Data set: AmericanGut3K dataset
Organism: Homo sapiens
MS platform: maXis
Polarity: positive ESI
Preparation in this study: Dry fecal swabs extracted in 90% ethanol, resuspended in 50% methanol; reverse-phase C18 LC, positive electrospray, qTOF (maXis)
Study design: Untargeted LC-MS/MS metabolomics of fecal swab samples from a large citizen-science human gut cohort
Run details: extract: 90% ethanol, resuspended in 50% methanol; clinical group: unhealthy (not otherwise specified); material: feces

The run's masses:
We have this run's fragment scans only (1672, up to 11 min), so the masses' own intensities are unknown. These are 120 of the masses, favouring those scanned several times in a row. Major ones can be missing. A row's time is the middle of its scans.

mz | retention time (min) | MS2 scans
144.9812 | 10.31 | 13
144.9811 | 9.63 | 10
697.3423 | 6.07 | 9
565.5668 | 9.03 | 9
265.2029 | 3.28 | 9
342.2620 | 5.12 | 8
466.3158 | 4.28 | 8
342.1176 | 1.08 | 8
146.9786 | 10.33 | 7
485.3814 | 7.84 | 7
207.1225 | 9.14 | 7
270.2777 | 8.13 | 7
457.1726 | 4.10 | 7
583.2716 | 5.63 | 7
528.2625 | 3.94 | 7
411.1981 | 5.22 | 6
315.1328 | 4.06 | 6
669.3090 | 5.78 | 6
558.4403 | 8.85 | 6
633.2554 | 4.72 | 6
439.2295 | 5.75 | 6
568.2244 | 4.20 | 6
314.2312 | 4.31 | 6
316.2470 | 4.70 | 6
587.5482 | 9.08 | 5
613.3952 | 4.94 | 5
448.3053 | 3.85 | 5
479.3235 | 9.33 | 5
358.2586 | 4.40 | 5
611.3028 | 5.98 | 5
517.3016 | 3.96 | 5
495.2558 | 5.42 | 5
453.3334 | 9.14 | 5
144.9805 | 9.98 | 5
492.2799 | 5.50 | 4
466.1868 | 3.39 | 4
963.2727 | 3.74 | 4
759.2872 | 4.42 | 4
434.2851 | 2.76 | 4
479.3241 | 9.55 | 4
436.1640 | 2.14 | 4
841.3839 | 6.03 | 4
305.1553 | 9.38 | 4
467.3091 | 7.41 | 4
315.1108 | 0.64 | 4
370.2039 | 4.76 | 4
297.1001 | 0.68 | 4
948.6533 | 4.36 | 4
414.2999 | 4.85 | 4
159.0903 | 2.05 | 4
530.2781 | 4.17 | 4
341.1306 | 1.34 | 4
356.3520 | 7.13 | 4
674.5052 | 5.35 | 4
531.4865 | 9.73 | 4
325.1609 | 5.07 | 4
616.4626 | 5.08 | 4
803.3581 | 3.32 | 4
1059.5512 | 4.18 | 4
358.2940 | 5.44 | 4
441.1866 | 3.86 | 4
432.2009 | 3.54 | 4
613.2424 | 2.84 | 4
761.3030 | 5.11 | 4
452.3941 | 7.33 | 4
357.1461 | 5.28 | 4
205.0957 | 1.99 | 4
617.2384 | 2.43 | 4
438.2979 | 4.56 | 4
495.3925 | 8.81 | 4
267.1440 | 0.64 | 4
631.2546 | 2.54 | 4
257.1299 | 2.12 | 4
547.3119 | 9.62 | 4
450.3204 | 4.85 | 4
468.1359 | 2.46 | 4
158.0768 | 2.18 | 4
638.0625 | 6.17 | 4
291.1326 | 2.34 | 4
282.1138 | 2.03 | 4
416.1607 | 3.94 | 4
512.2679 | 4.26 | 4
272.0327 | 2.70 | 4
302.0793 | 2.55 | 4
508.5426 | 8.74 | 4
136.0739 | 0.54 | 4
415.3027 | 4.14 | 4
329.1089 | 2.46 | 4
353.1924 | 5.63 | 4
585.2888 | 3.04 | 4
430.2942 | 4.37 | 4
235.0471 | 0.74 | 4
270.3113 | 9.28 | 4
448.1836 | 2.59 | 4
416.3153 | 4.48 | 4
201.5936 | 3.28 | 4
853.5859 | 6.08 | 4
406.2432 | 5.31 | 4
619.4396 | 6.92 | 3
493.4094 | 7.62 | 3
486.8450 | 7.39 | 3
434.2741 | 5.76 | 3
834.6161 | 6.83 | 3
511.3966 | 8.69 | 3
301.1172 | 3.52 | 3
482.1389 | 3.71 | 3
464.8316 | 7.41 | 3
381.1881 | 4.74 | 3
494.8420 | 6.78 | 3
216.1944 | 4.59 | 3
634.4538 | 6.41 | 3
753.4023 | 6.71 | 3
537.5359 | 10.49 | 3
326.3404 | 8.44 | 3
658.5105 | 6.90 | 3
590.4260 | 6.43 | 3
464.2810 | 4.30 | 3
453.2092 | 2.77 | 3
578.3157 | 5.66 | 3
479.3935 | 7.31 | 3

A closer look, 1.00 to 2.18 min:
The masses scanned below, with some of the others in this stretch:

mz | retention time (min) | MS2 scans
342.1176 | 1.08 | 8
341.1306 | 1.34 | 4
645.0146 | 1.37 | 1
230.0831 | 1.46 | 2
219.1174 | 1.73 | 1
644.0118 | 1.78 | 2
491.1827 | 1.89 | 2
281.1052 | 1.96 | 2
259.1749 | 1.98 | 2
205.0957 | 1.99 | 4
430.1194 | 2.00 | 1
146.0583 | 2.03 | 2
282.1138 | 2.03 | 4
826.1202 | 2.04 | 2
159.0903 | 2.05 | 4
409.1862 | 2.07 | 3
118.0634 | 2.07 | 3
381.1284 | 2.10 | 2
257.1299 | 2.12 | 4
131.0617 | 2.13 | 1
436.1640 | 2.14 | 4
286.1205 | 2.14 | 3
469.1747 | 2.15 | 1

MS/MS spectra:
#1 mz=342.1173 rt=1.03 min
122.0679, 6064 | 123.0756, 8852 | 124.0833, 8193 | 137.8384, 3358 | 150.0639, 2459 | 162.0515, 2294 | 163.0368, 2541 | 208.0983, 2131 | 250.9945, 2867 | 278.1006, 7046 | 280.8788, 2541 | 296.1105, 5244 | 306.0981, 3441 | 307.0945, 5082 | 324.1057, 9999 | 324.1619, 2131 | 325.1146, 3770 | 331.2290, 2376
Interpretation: Losses from the precursor: H2O to 324.1057, CH2O2 to 296.1105, CH2O2 + H2O to 278.1006. No confident formula. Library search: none.

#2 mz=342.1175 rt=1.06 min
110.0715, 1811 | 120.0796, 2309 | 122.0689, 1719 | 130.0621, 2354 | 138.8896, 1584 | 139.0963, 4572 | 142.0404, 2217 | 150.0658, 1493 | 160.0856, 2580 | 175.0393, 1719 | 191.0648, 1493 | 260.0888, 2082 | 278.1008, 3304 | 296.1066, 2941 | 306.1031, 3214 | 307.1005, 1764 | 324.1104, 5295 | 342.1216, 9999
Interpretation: Losses from the precursor: CH2O2 + H2O to 278.1008. No confident formula. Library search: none.

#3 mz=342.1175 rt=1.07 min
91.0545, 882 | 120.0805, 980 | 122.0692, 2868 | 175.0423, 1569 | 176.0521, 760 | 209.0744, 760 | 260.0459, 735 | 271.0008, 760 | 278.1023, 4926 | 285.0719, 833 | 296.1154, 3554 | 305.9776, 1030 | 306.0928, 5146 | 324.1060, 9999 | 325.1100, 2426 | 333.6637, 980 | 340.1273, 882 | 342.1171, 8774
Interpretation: Losses from the precursor: H2O to 324.1060, CH2O2 + H2O to 278.1023. By mass alone: 120.0805 C8H10N+, 91.0545 C7H7+. No confident formula. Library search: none.

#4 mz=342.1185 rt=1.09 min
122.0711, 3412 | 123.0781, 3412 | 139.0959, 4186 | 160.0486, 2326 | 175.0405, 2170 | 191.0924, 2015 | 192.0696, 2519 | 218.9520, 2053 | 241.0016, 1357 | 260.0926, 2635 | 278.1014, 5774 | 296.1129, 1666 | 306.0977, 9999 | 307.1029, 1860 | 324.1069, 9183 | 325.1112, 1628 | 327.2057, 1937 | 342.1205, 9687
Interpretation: Losses from the precursor: H2O to 324.1069, 2 H2O to 306.0977, CH2O2 to 296.1129, CH2O2 + H2O to 278.1014. No confident formula. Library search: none.

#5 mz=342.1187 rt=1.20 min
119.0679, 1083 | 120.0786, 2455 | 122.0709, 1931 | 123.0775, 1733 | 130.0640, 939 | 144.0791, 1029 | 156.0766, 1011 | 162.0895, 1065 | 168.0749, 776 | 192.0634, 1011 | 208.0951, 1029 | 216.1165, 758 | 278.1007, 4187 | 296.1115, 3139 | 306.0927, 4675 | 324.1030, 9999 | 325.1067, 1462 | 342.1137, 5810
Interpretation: Losses from the precursor: CH2O2 to 296.1115, CH2O2 + H2O to 278.1007. No confident formula. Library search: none.

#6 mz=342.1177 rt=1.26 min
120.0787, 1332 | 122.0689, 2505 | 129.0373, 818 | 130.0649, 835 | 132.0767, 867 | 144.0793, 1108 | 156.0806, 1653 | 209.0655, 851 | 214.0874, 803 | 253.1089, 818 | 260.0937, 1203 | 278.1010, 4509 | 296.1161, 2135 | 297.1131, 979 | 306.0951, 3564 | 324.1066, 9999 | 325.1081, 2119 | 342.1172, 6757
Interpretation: Losses from the precursor: H2O to 324.1066, 2 H2O to 306.0951, CH2O2 + H2O to 278.1010. By mass alone: 156.0806 C11H10N+, 130.0649 C9H8N+. No confident formula. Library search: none.

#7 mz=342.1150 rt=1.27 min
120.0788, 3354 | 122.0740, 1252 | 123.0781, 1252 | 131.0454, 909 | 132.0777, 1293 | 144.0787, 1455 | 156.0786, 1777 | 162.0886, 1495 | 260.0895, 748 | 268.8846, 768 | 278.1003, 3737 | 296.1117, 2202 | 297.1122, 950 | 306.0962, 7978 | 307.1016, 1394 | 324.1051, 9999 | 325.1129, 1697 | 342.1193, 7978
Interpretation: Losses from the precursor: H2O to 324.1051. No confident formula. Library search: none.

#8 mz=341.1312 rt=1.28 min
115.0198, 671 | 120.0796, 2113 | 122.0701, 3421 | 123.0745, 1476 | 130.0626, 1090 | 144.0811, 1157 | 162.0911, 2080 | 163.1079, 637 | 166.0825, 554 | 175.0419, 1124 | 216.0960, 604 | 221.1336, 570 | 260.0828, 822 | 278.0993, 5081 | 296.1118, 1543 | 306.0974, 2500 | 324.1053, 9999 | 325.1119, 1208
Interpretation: Losses from the precursor: NH3 to 324.1053. By mass alone: 144.0811 C10H10N+. No confident formula. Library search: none.

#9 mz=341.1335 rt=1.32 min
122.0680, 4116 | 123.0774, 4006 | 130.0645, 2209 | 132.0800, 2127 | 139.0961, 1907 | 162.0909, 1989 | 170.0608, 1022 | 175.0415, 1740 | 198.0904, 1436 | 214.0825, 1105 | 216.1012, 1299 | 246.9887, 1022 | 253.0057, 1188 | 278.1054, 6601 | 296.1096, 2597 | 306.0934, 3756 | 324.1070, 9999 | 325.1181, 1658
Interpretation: Losses from the precursor: NH3 to 324.1070. By mass alone: 132.0800 C9H10N+, 130.0645 C9H8N+. No confident formula. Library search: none.

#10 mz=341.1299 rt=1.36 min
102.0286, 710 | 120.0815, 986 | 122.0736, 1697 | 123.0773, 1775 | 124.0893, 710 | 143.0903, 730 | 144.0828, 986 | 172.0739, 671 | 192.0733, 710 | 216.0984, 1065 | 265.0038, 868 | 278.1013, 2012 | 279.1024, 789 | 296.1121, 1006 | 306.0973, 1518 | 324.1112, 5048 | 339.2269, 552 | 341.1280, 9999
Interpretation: By mass alone: 120.0815 C8H10N+. No confident formula. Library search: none.

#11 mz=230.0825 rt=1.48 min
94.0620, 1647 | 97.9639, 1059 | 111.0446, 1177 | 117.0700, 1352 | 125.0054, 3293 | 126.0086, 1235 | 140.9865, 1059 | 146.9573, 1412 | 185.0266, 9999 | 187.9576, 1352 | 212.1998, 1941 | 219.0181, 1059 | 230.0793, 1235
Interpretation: By mass alone: 117.0700 C9H9+, 111.0446 C6H7O2+. No confident formula. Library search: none.

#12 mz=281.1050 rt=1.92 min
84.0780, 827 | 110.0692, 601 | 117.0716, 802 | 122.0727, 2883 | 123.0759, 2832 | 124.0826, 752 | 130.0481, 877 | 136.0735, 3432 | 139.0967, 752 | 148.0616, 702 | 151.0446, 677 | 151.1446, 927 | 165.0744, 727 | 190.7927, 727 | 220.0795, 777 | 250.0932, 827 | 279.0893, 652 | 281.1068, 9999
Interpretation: Best ion formula, uncertain: C12H17N4O2S+. This scan alone may not settle the call.

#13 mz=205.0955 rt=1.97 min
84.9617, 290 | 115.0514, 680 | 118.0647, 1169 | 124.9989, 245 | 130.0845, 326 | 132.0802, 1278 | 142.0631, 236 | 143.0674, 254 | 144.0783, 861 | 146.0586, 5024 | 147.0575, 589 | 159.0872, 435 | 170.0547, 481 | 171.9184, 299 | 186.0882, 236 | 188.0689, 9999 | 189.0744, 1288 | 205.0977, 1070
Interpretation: Losses from the precursor: NH3 to 188.0689. By mass alone: 132.0802 C9H10N+, 118.0647 C8H8N+. No confident formula. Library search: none.

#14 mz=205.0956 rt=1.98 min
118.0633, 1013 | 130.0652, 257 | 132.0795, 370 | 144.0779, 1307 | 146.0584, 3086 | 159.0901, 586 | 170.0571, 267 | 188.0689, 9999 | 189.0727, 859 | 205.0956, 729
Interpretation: Best ion formula, uncertain: C11H13N2O2+. This scan alone may not settle the call.

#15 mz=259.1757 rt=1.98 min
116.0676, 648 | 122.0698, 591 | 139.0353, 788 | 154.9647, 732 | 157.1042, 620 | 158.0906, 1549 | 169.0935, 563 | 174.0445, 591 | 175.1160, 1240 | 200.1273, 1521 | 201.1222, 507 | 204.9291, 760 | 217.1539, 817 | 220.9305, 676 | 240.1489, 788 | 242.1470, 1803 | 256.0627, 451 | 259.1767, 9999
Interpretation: Best ion formula, uncertain: C11H23N4O3+. This scan alone may not settle the call.

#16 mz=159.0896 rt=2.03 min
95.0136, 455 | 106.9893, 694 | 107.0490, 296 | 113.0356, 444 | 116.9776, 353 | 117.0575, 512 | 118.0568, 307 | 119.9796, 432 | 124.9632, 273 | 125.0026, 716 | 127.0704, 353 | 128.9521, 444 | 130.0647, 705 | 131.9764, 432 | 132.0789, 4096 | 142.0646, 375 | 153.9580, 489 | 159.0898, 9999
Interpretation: Losses from the precursor: HCN to 132.0789. By mass alone: 142.0646 C10H8N+, 130.0647 C9H8N+. No confident formula. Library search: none.

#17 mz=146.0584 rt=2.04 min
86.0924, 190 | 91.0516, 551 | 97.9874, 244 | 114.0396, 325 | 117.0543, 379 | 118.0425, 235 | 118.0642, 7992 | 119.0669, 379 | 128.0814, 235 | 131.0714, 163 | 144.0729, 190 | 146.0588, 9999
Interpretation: Losses from the precursor: CO to 118.0642. By mass alone: 118.0642 C8H8N+. No confident formula. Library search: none.

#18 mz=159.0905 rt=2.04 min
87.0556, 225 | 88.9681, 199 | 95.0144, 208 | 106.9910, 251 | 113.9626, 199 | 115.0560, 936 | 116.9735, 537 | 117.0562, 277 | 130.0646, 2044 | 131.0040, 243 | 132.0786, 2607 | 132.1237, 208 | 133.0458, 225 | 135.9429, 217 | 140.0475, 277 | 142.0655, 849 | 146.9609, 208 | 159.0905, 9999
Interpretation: Best ion formula, uncertain: C10H11N2+. This scan alone may not settle the call.

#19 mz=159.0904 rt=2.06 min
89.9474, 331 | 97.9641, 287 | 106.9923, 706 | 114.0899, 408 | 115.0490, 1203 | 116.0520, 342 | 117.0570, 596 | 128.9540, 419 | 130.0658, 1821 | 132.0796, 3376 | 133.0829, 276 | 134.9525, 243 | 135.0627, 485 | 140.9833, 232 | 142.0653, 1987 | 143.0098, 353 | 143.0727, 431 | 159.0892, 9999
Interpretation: Losses from the precursor: HCN to 132.0796. By mass alone: 142.0653 C10H8N+, 130.0658 C9H8N+. No confident formula. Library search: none.

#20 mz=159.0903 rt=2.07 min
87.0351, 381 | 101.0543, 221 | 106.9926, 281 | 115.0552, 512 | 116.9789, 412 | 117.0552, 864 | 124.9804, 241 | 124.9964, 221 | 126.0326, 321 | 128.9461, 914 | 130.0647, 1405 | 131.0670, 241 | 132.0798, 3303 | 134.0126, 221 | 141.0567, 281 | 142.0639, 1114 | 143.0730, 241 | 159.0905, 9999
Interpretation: Losses from the precursor: NH3 to 142.0639, HCN to 132.0798. By mass alone: 132.0798 C9H10N+, 130.0647 C9H8N+, 117.0552 C5H9O3+. No confident formula. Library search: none.

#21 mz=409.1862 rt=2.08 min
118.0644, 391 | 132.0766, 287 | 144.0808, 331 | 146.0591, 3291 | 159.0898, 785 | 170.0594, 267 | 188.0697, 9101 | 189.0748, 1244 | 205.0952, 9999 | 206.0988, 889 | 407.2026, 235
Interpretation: Ion formula C22H25N4O4+; adduct and structure open. Class: Indoles and derivatives.
Peaks:
  146.0591: C9H8NO+
  188.0697: C11H10NO2+

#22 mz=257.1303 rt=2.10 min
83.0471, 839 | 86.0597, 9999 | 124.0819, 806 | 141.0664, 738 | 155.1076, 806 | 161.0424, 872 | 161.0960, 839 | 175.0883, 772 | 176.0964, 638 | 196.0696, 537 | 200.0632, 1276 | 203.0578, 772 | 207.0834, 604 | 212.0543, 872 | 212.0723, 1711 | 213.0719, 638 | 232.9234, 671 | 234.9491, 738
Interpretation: Losses from the precursor: C2H7N to 212.0723. By mass alone: 86.0597 C4H8NO+. Formula candidates: C12H21N2O2S+, score 0.15. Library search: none.

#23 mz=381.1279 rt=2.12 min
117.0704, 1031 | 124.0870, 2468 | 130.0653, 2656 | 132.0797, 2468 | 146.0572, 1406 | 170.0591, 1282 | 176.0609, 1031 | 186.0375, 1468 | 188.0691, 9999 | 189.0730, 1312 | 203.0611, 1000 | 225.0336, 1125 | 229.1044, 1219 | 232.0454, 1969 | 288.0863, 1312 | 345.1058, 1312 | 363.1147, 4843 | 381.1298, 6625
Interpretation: Best ion formula, uncertain: C17H21N2O8+.
Peaks:
  117.0704: C9H9+
  130.0653: C9H8N+
  132.0797: C9H10N+
  170.0591: C11H8NO+
  176.0609: C14H8+•
  188.0691: C11H10NO2+ (loss of C6H11NO6)
  225.0336: C5H9N2O8+ (loss of C12H12)
  232.0454: C8H10NO7+ (loss of C9H11NO)
  288.0863: C15H14NO5+ (loss of C2H7NO3)
  345.1058: C17H17N2O6+ (loss of 2 H2O)
  381.1298: C17H21N2O8+ precursor

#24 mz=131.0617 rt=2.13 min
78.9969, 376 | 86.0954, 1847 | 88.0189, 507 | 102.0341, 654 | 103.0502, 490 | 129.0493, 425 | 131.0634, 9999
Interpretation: By mass alone: 102.0341 C7H4N+. No confident formula. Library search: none.

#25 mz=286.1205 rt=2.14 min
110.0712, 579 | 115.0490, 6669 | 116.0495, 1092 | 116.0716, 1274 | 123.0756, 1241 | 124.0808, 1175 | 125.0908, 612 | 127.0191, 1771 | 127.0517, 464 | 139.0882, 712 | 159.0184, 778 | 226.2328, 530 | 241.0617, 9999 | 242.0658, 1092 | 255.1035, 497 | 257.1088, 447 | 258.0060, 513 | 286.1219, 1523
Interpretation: Losses from the precursor: C2H7N to 241.0617. By mass alone: 115.0490 C4H7N2O2+. No confident formula. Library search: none.

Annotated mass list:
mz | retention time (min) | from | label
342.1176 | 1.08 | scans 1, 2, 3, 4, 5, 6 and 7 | unlabelled
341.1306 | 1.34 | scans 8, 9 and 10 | unlabelled
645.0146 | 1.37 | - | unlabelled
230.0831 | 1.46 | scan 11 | unlabelled
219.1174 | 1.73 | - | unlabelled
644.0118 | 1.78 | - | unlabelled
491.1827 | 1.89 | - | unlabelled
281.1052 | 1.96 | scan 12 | tentatively C12H17N4O2S+
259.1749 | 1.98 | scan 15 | tentatively C11H23N4O3+
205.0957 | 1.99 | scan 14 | tentatively C11H13N2O2+
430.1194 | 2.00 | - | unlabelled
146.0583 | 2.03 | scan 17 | unlabelled
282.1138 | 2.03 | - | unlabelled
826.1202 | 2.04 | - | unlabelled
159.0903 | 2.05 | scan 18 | tentatively C10H11N2+
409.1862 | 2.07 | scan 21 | C22H25N4O4+
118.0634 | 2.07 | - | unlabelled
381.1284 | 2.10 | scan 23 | tentatively C17H21N2O8+
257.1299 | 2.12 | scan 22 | unlabelled
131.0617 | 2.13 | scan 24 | unlabelled
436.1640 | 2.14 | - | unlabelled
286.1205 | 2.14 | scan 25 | unlabelled
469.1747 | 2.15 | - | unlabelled